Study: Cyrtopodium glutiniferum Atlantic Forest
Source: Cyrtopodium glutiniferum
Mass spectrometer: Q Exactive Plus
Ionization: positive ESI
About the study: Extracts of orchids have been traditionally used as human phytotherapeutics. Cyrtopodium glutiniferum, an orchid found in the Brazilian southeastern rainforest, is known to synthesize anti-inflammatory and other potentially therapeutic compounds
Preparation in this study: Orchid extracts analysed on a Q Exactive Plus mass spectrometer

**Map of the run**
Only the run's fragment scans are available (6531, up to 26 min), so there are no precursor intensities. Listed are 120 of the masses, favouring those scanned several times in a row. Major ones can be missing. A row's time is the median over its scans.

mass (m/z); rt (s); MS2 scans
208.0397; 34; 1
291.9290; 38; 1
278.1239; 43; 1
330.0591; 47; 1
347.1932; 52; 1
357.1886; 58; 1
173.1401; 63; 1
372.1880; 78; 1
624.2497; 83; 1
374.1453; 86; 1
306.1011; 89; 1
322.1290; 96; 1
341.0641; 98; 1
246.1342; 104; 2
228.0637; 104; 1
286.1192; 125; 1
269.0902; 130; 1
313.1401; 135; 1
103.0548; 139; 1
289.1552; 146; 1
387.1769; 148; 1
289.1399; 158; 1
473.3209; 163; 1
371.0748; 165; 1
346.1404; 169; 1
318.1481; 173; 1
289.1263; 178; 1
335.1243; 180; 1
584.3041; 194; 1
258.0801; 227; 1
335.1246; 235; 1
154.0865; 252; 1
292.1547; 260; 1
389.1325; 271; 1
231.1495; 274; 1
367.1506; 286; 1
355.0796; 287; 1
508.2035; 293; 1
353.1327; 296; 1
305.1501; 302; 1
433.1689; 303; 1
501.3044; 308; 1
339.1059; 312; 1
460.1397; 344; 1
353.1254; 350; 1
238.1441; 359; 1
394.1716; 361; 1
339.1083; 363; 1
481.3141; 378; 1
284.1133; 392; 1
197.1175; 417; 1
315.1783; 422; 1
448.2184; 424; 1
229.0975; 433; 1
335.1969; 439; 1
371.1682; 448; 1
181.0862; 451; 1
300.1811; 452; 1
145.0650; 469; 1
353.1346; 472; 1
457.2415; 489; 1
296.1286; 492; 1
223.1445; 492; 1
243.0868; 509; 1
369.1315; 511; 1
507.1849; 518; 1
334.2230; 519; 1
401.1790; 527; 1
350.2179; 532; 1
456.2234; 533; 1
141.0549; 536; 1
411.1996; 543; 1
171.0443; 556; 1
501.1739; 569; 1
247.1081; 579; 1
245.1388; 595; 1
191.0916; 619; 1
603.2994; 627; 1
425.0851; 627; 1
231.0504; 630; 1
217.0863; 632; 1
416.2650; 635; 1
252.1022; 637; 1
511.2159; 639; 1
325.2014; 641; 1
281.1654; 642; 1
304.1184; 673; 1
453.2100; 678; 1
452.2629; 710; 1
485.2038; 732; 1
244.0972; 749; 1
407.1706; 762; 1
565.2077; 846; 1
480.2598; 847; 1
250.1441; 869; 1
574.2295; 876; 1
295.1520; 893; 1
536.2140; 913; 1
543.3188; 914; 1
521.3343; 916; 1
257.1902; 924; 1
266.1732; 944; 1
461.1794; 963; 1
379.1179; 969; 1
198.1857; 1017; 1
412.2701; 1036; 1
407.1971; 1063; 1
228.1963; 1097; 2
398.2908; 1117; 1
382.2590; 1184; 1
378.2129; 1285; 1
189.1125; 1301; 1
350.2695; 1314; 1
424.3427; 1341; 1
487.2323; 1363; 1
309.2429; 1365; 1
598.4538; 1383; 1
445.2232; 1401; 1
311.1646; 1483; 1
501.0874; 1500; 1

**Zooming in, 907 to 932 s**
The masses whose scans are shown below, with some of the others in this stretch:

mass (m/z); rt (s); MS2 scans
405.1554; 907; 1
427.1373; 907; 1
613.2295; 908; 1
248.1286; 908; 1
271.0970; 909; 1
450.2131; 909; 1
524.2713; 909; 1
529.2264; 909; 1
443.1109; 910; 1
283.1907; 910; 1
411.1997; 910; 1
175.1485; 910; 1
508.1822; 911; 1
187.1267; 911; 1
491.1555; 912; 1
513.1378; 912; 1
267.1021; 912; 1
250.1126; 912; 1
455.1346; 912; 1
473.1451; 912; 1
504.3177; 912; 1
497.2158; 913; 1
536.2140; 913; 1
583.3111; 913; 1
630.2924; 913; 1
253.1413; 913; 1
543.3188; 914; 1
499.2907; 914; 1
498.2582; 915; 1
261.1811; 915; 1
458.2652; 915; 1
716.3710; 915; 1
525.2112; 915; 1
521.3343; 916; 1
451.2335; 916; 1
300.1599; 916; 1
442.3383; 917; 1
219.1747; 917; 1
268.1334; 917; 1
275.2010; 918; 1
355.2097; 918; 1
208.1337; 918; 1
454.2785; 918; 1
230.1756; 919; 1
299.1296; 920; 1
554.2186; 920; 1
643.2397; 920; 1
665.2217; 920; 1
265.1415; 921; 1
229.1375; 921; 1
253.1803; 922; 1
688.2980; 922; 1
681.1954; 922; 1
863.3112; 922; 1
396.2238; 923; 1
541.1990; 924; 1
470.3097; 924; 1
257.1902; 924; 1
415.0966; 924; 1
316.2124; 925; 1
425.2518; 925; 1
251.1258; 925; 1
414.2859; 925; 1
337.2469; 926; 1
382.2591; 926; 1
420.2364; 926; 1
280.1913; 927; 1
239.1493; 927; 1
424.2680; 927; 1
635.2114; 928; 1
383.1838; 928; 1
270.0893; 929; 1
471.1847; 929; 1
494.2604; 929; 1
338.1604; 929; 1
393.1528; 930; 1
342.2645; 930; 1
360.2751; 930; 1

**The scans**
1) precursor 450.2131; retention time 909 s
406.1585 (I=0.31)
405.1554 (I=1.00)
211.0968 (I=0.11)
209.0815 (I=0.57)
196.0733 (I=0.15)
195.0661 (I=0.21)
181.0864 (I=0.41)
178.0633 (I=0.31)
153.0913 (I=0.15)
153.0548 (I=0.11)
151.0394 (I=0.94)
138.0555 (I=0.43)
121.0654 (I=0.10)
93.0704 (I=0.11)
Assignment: Ion formula probably C23H32NO8+.
Fragment ions: m/z 93.0704 C7H9+; m/z 121.0654 C8H9O+; m/z 151.0394 C8H7O3+; m/z 153.0548 C8H9O3+; m/z 153.0913 C9H13O2+; m/z 178.0633 C10H10O3+•; m/z 181.0864 C10H13O3+; m/z 195.0661 C10H11O4+; m/z 196.0733 C10H12O4+•; m/z 209.0815 C11H13O4+; m/z 211.0968 C11H15O4+; m/z 405.1554 C21H25O8+ (C2H7N lost)

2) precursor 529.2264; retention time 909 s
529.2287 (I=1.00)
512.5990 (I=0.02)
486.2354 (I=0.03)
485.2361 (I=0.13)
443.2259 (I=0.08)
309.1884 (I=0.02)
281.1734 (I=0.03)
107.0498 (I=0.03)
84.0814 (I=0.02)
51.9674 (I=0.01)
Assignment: Small ions: 107.0498 C7H7O+, 84.0814 C5H10N+.

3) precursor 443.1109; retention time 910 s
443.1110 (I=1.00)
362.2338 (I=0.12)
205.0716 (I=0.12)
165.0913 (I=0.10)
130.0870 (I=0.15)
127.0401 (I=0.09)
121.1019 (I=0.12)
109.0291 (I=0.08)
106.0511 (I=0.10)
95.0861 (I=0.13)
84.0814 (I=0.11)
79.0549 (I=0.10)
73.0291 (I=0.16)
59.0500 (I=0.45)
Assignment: Small ions: 130.0870 C6H12NO2+, 127.0401 C6H7O3+, 121.1019 C9H13+, 109.0291 C6H5O2+, 95.0861 C7H11+, 84.0814 C5H10N+, 79.0549 C6H7+, 73.0291 C3H5O2+. Commonly read as 84.0814 (lysine or pipecolate immonium), though other structures fit.

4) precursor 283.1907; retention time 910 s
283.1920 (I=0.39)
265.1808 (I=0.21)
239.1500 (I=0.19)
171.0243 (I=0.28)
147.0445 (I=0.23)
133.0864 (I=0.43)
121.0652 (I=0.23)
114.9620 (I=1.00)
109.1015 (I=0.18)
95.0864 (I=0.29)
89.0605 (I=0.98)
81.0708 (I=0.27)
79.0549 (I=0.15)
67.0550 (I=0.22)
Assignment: Likely formula C16H26O4 ([M+H]+, ion C16H27O4+).
Fragment ions: m/z 67.0550 C5H7+; m/z 79.0549 C6H7+; m/z 81.0708 C6H9+; m/z 95.0864 C7H11+ (C9H16O4 lost); m/z 109.1015 C8H13+ (C8H14O4 lost); m/z 121.0652 C8H9O+ (C8H18O3 lost); m/z 147.0445 C9H7O2+; m/z 265.1808 C16H25O3+ (H2O lost); m/z 283.1920 C16H27O4+ precursor

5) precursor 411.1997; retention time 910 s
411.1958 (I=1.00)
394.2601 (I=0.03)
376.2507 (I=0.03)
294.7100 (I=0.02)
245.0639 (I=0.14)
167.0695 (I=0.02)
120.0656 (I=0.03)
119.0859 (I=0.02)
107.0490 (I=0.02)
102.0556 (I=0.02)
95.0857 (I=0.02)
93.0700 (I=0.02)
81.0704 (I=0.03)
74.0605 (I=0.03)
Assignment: Small ions: 119.0859 C9H11+, 102.0556 C4H8NO2+, 95.0857 C7H11+, 93.0700 C7H9+, 81.0704 C6H9+, 74.0605 C3H8NO+.

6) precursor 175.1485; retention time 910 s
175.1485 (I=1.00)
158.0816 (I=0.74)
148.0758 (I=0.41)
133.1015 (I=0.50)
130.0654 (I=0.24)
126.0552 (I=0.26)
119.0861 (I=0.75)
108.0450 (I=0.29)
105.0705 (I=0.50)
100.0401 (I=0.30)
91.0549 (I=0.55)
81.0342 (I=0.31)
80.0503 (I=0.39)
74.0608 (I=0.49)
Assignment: Mass differences fit C3H6 to 133.1015, C4H8 to 119.0861. Small ions: 133.1015 C10H13+, 119.0861 C9H11+, 105.0705 C8H9+, 91.0549 C7H7+. Commonly read as 91.0549 (benzyl or tropylium), though other structures fit.

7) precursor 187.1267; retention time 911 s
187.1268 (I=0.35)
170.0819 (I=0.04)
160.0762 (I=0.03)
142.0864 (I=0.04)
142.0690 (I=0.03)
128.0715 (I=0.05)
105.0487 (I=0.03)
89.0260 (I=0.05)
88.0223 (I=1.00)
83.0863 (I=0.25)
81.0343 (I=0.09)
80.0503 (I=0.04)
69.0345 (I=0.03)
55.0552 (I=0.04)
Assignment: Likely 3-cyclohexyl-1,1-dimethylthiourea, CN(C)C(=S)NC1CCCCC1 (C9H18N2S, [M+H]+).
Fragment ions: m/z 83.0863 C6H11+ from *C1CCCCC1; m/z 88.0223 C3H6NS+ (C6H13N lost); m/z 187.1268 C9H19N2S+ precursor
Ranked candidates for C9H18N2S [M+H]+: 0.73 3-cyclohexyl-1,1-dimethylthiourea, CN(C)C(=S)NC1CCCCC1; 0.27 none of these

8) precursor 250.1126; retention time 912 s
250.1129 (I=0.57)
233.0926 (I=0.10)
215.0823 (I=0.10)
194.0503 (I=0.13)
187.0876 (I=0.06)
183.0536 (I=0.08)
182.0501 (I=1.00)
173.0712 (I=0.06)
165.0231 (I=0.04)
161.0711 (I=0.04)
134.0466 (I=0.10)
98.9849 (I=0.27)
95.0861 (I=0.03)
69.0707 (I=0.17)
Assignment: Tentatively N-(3-methylbut-2-enyl)-2-methylsulfanyl-7H-purin-6-amine, CSc1nc(NCC=C(C)C)c2[nH]cnc2n1 (C11H15N5S, [M+H]+).
Fragment ions: m/z 69.0707 C5H9+ (C6H7N5S lost); m/z 134.0466 C5H4N5+ (C6H12S lost); m/z 182.0501 C6H8N5S+ (C5H8 lost); m/z 194.0503 C7H8N5S+ (C4H8 lost); m/z 250.1129 C11H16N5S+ precursor
Ranked candidates for C11H15N5S [M+H]+: 0.58 N-(3-methylbut-2-enyl)-2-methylsulfanyl-7H-purin-6-amine, CSc1nc(NCC=C(C)C)c2[nH]cnc2n1; 0.42 none of these

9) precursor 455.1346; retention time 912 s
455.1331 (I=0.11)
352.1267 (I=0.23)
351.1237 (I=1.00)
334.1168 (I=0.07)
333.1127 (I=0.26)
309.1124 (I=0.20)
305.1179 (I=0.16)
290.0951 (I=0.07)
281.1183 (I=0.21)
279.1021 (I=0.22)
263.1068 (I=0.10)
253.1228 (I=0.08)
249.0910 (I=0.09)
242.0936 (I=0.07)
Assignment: Ion formula probably C24H23O9+.
Fragment ions: m/z 253.1228 C17H17O2+; m/z 279.1021 C18H15O3+ (C6H8O6 lost); m/z 281.1183 C18H17O3+ (C6H6O6 lost); m/z 305.1179 C20H17O3+ (C4H6O6 lost); m/z 351.1237 C21H19O5+ (C3H4O4 lost); m/z 455.1331 C24H23O9+ precursor

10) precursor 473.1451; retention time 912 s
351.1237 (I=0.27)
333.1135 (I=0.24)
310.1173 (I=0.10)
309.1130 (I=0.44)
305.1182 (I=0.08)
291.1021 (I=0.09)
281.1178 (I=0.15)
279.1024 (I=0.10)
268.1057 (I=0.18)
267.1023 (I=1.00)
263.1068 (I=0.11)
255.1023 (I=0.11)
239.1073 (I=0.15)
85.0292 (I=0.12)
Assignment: Likely formula C24H24O10 ([M+H]+, ion C24H25O10+).
Fragment ions: m/z 85.0292 C4H5O2+; m/z 239.1073 C16H15O2+; m/z 255.1023 C16H15O3+; m/z 267.1023 C17H15O3+; m/z 279.1024 C18H15O3+ (C6H10O7 lost); m/z 281.1178 C18H17O3+ (C6H8O7 lost); m/z 291.1021 C19H15O3+ (C5H10O7 lost); m/z 305.1182 C20H17O3+ (C4H8O7 lost); m/z 309.1130 C19H17O4+ (C5H8O6 lost); m/z 333.1135 C21H17O4+ (C3H8O6 lost); m/z 351.1237 C21H19O5+ (C3H6O5 lost)

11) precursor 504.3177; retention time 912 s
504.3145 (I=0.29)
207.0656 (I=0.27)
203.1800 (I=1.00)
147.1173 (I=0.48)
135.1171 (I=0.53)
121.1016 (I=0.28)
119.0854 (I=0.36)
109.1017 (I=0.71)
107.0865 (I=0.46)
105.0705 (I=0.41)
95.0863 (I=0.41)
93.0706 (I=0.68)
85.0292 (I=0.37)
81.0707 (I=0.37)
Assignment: Likely formula C25H42O9 ([M+NH4]+, ion C25H46NO9+). This scan alone may not settle the call.
Fragment ions: m/z 81.0707 C6H9+; m/z 85.0292 C4H5O2+; m/z 93.0706 C7H9+; m/z 95.0863 C7H11+; m/z 105.0705 C8H9+; m/z 107.0865 C8H11+; m/z 109.1017 C8H13+; m/z 119.0854 C9H11+; m/z 121.1016 C9H13+; m/z 135.1171 C10H15+; m/z 147.1173 C11H15+; m/z 203.1800 C15H23+; m/z 207.0656 C11H11O4+; m/z 504.3145 C25H46NO9+ precursor

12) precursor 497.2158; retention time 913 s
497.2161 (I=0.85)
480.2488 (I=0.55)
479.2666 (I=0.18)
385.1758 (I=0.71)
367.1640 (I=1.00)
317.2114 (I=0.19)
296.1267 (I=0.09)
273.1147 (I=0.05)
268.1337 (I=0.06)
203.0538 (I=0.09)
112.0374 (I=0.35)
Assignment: Ion formula probably C26H34NaO8+. This scan alone may not settle the call.

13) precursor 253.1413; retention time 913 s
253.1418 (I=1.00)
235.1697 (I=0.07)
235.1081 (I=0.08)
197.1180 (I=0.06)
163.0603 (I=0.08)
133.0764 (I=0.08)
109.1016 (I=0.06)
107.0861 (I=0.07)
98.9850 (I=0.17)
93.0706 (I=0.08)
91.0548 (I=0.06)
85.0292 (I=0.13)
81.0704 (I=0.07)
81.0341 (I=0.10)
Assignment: Small ions: 133.0764 C8H9N2+, 109.1016 C8H13+, 85.0292 C4H5O2+, 81.0704 C6H9+.

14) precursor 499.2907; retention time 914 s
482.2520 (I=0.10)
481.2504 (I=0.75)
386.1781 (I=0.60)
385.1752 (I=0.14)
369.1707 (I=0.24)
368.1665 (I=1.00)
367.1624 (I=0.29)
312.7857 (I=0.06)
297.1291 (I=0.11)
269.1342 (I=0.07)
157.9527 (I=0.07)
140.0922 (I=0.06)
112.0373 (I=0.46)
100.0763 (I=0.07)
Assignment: Ion formula probably C27H39N4O5+. Another ion of the same compound would help confirm this.

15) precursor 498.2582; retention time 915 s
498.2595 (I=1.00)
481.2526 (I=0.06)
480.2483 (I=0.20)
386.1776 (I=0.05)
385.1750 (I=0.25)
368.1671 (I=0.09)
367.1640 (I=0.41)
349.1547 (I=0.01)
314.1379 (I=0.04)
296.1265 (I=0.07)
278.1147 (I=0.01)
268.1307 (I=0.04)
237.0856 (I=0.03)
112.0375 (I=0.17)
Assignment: Likely formula C25H37N3O6 ([M+Na]+, ion C25H37N3NaO6+).
Fragment ions: m/z 112.0375 C3H7NNaO2+; m/z 237.0856 C9H14N2NaO4+; m/z 268.1307 C12H18N3O4+; m/z 314.1379 C16H21NNaO4+ (C9H16N2O2 lost); m/z 367.1640 C19H24N2NaO4+ (C6H13NO2 lost); m/z 385.1750 C19H26N2NaO5+ (C6H11NO lost); m/z 480.2483 C25H35N3NaO5+ (H2O lost); m/z 498.2595 C25H37N3NaO6+ precursor

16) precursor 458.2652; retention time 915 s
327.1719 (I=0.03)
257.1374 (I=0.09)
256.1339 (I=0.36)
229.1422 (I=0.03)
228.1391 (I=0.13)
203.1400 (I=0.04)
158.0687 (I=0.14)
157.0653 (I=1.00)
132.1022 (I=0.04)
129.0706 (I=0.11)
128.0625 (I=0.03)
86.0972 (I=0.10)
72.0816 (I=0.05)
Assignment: Likely formula C25H35N3O5 ([M+H]+, ion C25H36N3O5+).
Fragment ions: m/z 72.0816 C4H10N+; m/z 86.0972 C5H12N+; m/z 129.0706 C10H9+; m/z 132.1022 C6H14NO2+; m/z 157.0653 C11H9O+; m/z 203.1400 C9H19N2O3+; m/z 228.1391 C15H18NO+; m/z 256.1339 C16H18NO2+

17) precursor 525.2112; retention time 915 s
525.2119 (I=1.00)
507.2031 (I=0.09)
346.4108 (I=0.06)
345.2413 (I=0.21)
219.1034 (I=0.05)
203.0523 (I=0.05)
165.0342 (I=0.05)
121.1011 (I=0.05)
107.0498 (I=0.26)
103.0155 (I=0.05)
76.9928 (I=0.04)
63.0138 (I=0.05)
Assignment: Ion formula probably C27H34NaO9+. This scan alone may not settle the call.

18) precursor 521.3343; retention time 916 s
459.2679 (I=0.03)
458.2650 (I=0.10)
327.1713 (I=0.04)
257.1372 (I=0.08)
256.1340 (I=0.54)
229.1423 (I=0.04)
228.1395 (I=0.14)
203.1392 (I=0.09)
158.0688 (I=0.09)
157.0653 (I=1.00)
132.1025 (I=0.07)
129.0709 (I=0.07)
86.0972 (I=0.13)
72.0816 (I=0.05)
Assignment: Small ions: 157.0653 C11H9O+, 132.1025 C6H14NO2+, 129.0709 C10H9+, 86.0972 C5H12N+, 72.0816 C4H10N+.

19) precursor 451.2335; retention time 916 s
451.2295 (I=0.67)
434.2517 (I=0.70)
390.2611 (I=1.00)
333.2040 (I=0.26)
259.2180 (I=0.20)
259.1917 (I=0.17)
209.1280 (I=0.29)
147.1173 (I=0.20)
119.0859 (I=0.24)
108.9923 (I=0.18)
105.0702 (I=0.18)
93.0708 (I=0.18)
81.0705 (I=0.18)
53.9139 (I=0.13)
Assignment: Small ions: 147.1173 C11H15+, 119.0859 C9H11+, 105.0702 C8H9+, 93.0708 C7H9+, 81.0705 C6H9+.

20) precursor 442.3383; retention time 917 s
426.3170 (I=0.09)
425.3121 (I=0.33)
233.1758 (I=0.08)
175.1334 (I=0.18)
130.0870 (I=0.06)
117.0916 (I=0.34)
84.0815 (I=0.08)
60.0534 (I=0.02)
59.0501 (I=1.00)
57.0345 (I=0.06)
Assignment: Likely PPG (7), CC(O)COC(C)COC(C)COC(C)COC(C)COC(C)COC(C)CO (C21H44O8, [M+NH4]+). Class: Organooxygen compounds.
Fragment ions: m/z 57.0345 C3H5O+; m/z 59.0501 C3H7O+; m/z 117.0916 C6H13O2+; m/z 175.1334 C9H19O3+; m/z 233.1758 C12H25O4+; m/z 425.3121 C21H45O8+ (NH3 lost)
Ranked candidates for C21H44O8 [M+NH4]+: 0.84 PPG (7), CC(O)COC(C)COC(C)COC(C)COC(C)COC(C)COC(C)CO; 0.03 CC(O)COCC(C)OCC(C)OCC(C)OCC(C)OCC(C)OCC(C)O; 0.13 none of these

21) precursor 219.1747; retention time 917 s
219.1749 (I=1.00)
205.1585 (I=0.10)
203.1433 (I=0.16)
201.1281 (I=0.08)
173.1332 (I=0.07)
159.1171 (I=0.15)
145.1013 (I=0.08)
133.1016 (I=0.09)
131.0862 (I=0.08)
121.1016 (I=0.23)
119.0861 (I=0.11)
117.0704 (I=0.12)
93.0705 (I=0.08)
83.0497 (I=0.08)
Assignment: Composition C15H23O+; not identified further.
Fragment ions: m/z 83.0497 C5H7O+ (C10H16 lost); m/z 93.0705 C7H9+ (C8H14O lost); m/z 117.0704 C9H9+ (C6H14O lost); m/z 119.0861 C9H11+ (C6H12O lost); m/z 121.1016 C9H13+ (C6H10O lost); m/z 131.0862 C10H11+ (C5H12O lost); m/z 133.1016 C10H13+ (C5H10O lost); m/z 145.1013 C11H13+ (C4H10O lost); m/z 159.1171 C12H15+ (C3H8O lost); m/z 173.1332 C13H17+ (C2H6O lost); m/z 203.1433 C14H19O+ (CH4 lost); m/z 219.1749 C15H23O+ precursor

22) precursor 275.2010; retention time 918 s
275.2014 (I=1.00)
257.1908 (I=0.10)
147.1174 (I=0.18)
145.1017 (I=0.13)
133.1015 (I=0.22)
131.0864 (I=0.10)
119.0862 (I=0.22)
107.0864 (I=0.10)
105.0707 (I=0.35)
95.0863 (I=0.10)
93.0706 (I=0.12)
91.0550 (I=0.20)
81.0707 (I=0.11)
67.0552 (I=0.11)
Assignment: Composition C18H27O2+; not identified further. Class: Fatty Acyls.
Fragment ions: m/z 67.0552 C5H7+; m/z 81.0707 C6H9+ (C12H18O2 lost); m/z 91.0550 C7H7+ (C11H20O2 lost); m/z 93.0706 C7H9+ (C11H18O2 lost); m/z 95.0863 C7H11+ (C11H16O2 lost); m/z 105.0707 C8H9+ (C10H18O2 lost); m/z 107.0864 C8H11+ (C10H16O2 lost); m/z 119.0862 C9H11+ (C9H16O2 lost); m/z 131.0864 C10H11+ (C8H16O2 lost); m/z 133.1015 C10H13+ (C8H14O2 lost); m/z 145.1017 C11H13+ (C7H14O2 lost); m/z 147.1174 C11H15+ (C7H12O2 lost); m/z 257.1908 C18H25O+ (H2O lost); m/z 275.2014 C18H27O2+ precursor

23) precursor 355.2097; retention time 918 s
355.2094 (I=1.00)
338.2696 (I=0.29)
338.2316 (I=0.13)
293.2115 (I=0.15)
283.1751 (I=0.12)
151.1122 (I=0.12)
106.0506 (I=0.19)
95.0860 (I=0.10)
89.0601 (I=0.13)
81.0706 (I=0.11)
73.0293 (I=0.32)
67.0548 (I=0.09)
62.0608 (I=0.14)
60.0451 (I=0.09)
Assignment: Ion formula probably C17H32NaO6+.
Fragment ions: m/z 67.0548 C5H7+; m/z 73.0293 C3H5O2+; m/z 81.0706 C6H9+; m/z 89.0601 C4H9O2+; m/z 95.0860 C7H11+; m/z 151.1122 C10H15O+; m/z 355.2094 C17H32NaO6+ precursor

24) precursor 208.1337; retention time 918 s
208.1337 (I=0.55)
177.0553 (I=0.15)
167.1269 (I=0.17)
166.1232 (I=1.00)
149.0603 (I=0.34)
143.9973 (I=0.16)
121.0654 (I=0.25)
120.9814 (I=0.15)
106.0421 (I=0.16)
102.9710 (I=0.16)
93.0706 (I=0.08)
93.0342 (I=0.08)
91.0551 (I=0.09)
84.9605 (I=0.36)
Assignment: Composition C12H18NO2+; not identified further.
Fragment ions: m/z 91.0551 C7H7+ (C5H11NO2 lost); m/z 93.0342 C6H5O+ (C6H13NO lost); m/z 93.0706 C7H9+ (C5H9NO2 lost); m/z 106.0421 C7H6O+•; m/z 121.0654 C8H9O+ (C4H9NO lost); m/z 149.0603 C9H9O2+ (C3H9N lost); m/z 166.1232 C10H16NO+ (C2H2O lost); m/z 208.1337 C12H18NO2+ precursor

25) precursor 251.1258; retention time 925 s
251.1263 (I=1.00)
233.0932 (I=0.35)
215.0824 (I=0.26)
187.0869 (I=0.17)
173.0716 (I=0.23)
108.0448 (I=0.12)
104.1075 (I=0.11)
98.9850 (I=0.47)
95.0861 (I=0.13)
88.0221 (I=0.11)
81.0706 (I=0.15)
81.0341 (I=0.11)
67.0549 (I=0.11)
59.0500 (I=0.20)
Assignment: Likely formula C12H20O4 ([M+Na]+, ion C12H20NaO4+).

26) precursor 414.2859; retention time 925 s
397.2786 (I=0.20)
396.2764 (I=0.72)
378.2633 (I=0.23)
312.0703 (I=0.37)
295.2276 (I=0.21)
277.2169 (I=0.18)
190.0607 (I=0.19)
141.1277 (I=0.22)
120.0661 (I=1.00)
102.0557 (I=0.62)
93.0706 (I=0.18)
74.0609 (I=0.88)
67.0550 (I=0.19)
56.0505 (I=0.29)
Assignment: Likely formula C22H39NO6 ([M+H]+, ion C22H40NO6+).
Fragment ions: m/z 56.0505 C3H6N+; m/z 67.0550 C5H7+; m/z 74.0609 C3H8NO+; m/z 93.0706 C7H9+; m/z 102.0557 C4H8NO2+; m/z 120.0661 C4H10NO3+; m/z 141.1277 C9H17O+; m/z 277.2169 C18H29O2+ (C4H11NO4 lost); m/z 295.2276 C18H31O3+ (C4H9NO3 lost); m/z 396.2764 C22H38NO5+ (H2O lost)

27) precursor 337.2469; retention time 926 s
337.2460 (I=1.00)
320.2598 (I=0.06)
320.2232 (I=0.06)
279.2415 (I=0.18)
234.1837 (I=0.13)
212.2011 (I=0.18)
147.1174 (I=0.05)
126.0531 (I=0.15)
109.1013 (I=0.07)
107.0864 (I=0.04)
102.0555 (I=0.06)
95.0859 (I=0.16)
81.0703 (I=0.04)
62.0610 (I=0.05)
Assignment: Ion formula probably C17H34N2NaO3+.
Fragment ions: m/z 62.0610 C2H8NO+; m/z 81.0703 C6H9+; m/z 95.0859 C7H11+; m/z 102.0555 C4H8NO2+; m/z 107.0864 C8H11+; m/z 109.1013 C8H13+; m/z 126.0531 C4H9NNaO2+; m/z 147.1174 C11H15+; m/z 212.2011 C13H26NO+ (C4H8NNaO2 lost); m/z 234.1837 C13H25NNaO+ (C4H9NO2 lost); m/z 279.2415 C15H32N2NaO+ (C2H2O2 lost); m/z 337.2460 C17H34N2NaO3+ precursor

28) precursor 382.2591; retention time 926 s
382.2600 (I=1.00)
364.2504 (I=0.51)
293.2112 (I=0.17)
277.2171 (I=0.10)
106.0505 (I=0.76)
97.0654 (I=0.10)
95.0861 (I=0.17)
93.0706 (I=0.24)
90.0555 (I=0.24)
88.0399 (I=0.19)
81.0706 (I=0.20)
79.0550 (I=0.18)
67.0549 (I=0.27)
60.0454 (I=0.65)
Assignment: Likely formula C21H35NO5 ([M+H]+, ion C21H36NO5+). Class: Carboxylic acids and derivatives.
Fragment ions: m/z 60.0454 C2H6NO+; m/z 67.0549 C5H7+; m/z 79.0550 C6H7+; m/z 81.0706 C6H9+; m/z 88.0399 C3H6NO2+; m/z 90.0555 C3H8NO2+; m/z 93.0706 C7H9+; m/z 95.0861 C7H11+; m/z 97.0654 C6H9O+; m/z 106.0505 C3H8NO3+; m/z 277.2171 C18H29O2+ (C3H7NO3 lost); m/z 364.2504 C21H34NO4+ (H2O lost); m/z 382.2600 C21H36NO5+ precursor

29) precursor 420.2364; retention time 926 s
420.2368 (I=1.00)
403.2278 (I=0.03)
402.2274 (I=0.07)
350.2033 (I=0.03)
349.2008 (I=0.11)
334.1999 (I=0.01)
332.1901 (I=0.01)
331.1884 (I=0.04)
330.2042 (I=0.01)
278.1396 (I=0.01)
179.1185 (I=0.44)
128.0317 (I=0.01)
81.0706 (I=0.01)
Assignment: Composition C21H35NNaO6+; not identified further. This scan alone may not settle the call.

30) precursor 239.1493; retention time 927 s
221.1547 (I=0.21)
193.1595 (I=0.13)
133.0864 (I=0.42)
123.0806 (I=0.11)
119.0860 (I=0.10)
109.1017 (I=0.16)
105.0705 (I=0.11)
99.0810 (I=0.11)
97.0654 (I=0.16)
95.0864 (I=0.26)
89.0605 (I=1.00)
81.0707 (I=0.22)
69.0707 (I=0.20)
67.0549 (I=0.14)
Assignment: Tentatively pentaethylene glycol, OCCOCCOCCOCCOCCO (C10H22O6, [M+H]+).
Fragment ions: m/z 67.0549 C5H7+; m/z 69.0707 C5H9+; m/z 81.0707 C6H9+; m/z 89.0605 C4H9O2+ (C6H14O4 lost); m/z 95.0864 C7H11+; m/z 97.0654 C6H9O+; m/z 99.0810 C6H11O+; m/z 105.0705 C8H9+; m/z 109.1017 C8H13+; m/z 119.0860 C9H11+; m/z 123.0806 C8H11O+; m/z 133.0864 C6H13O3+ (C4H10O3 lost)
Ranked candidates for C10H22O6 [M+H]+: 0.50 pentaethylene glycol, OCCOCCOCCOCCOCCO; 0.50 none of these

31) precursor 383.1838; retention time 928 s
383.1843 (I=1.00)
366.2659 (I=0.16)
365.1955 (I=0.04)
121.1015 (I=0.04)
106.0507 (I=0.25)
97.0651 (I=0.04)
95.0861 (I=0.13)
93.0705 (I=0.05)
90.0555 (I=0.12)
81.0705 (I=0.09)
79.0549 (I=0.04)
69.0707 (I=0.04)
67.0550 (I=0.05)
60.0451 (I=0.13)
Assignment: Ion formula probably C18H32KO6+. Another ion of the same compound would help confirm this.

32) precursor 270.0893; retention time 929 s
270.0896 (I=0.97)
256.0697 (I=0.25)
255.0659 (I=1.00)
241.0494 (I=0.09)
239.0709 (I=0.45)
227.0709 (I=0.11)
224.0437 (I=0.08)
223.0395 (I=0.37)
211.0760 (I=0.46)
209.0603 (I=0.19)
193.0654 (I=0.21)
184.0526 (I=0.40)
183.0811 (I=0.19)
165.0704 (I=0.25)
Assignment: Probably not a sample metabolite as such: calcium adduct ion, CaC10H18N2O4+.

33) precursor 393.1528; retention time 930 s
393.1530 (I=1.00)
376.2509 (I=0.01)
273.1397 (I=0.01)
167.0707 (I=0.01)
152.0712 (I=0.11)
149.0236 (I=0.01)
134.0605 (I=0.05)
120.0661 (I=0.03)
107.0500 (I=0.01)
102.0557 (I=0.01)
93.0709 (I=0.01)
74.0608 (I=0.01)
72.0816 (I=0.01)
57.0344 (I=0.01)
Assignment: Ion formula probably C18H26NaO8+. Another ion of the same compound would help confirm this.

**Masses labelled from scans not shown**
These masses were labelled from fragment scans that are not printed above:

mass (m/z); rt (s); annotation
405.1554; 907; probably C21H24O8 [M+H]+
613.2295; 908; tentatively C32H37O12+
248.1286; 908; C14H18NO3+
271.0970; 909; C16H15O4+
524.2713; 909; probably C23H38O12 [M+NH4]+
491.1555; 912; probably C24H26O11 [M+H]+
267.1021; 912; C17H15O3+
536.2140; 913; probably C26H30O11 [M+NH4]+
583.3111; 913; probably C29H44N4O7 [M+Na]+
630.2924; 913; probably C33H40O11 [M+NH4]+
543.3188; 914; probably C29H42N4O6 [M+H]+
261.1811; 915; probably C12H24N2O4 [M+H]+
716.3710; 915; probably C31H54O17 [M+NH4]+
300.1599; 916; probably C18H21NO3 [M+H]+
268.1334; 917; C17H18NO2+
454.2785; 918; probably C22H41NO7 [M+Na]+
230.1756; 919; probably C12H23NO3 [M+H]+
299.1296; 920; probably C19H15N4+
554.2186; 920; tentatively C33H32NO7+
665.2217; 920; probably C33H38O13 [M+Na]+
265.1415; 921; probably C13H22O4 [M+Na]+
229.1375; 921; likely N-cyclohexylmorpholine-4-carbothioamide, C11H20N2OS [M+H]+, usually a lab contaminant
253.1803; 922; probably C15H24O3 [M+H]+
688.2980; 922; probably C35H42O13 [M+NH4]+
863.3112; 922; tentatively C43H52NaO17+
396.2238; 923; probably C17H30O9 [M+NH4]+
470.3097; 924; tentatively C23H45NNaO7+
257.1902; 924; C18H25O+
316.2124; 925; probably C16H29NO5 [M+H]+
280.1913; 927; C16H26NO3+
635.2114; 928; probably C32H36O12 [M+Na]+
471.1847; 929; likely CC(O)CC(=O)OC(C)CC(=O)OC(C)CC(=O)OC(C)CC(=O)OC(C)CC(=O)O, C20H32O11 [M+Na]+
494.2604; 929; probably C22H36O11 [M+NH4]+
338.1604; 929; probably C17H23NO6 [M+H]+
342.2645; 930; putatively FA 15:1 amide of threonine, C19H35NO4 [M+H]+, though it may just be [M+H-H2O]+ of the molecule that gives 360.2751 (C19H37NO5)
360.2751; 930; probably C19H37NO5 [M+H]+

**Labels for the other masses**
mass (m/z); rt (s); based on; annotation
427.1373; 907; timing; probably [M+Na]+ of the molecule that gives 405.1554 (C21H24O8)
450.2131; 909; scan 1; tentatively C23H32NO8+
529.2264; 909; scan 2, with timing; probably [M+Na]+ of the molecule that gives 524.2713 (C23H38O12)
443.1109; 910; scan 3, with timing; probably [M+K]+ of the molecule that gives 405.1554 (C21H24O8)
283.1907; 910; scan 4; probably C16H26O4 [M+H]+
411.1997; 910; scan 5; no label
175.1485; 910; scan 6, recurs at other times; no label (perhaps background, or a peak's tail)
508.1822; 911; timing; probably [M+NH4]+ of the molecule that gives 491.1555 (C24H26O11)
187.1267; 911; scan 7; likely 3-cyclohexyl-1,1-dimethylthiourea, C9H18N2S [M+H]+
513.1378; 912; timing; probably [M+Na]+ of the molecule that gives 491.1555 (C24H26O11)
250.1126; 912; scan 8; tentatively N-(3-methylbut-2-enyl)-2-methylsulfanyl-7H-purin-6-amine, C11H15N5S [M+H]+
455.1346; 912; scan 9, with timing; probably [M+H-2H2O]+ of the molecule that gives 491.1555 (C24H26O11)
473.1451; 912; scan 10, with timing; probably [M+H-H2O]+ of the molecule that gives 491.1555 (C24H26O11)
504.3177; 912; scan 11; probably C25H42O9 [M+NH4]+
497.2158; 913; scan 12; tentatively C26H34NaO8+
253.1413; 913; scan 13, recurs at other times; no label (perhaps background, or a peak's tail)
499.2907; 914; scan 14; tentatively C27H39N4O5+
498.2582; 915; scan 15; probably C25H37N3O6 [M+Na]+
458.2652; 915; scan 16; probably C25H35N3O5 [M+H]+
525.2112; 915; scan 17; tentatively C27H34NaO9+
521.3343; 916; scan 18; no label
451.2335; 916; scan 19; no label
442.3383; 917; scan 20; likely PPG (7), C21H44O8 [M+NH4]+, usually a lab contaminant
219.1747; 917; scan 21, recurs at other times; C15H23O+ (perhaps background, or a peak's tail)
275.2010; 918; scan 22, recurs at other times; C18H27O2+ (perhaps background, or a peak's tail)
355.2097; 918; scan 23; tentatively C17H32NaO6+
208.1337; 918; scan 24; C12H18NO2+
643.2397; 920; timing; probably [M+H]+ of the molecule that gives 665.2217 (C33H38O13)
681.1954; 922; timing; probably [M+K]+ of the molecule that gives 665.2217 (C33H38O13)
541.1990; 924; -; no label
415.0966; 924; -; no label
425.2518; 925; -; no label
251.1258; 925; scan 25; probably C12H20O4 [M+Na]+
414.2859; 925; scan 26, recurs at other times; probably C22H39NO6 [M+H]+ (perhaps background, or a peak's tail)
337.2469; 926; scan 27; tentatively C17H34N2NaO3+
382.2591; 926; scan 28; probably C21H35NO5 [M+H]+
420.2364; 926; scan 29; probably C21H35NNaO6+
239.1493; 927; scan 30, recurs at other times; tentatively pentaethylene glycol, C10H22O6 [M+H]+, usually a lab contaminant (perhaps background, or a peak's tail)
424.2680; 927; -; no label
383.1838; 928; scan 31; tentatively C18H32KO6+
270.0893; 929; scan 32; probably a calcium adduct ion
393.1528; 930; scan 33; tentatively C18H26NaO8+

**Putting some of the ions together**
- At 907 s, 3 masses probably come from one molecule, C21H24O8: 405.1554 [M+H]+, 427.1373 [M+Na]+ and 443.1109 [M+K]+.
- At 909 s, 2 masses probably come from one molecule, C23H38O12: 524.2713 [M+NH4]+ and 529.2264 [M+Na]+.
- At 912 s, 5 masses probably come from one molecule, C24H26O11: 491.1555 [M+H]+, 513.1378 [M+Na]+, 508.1822 [M+NH4]+, 473.1451 [M+H-H2O]+ and 455.1346 [M+H-2H2O]+.
- At 920 s, 3 masses probably come from one molecule, C33H38O13: 665.2217 [M+Na]+, 643.2397 [M+H]+ and 681.1954 [M+K]+.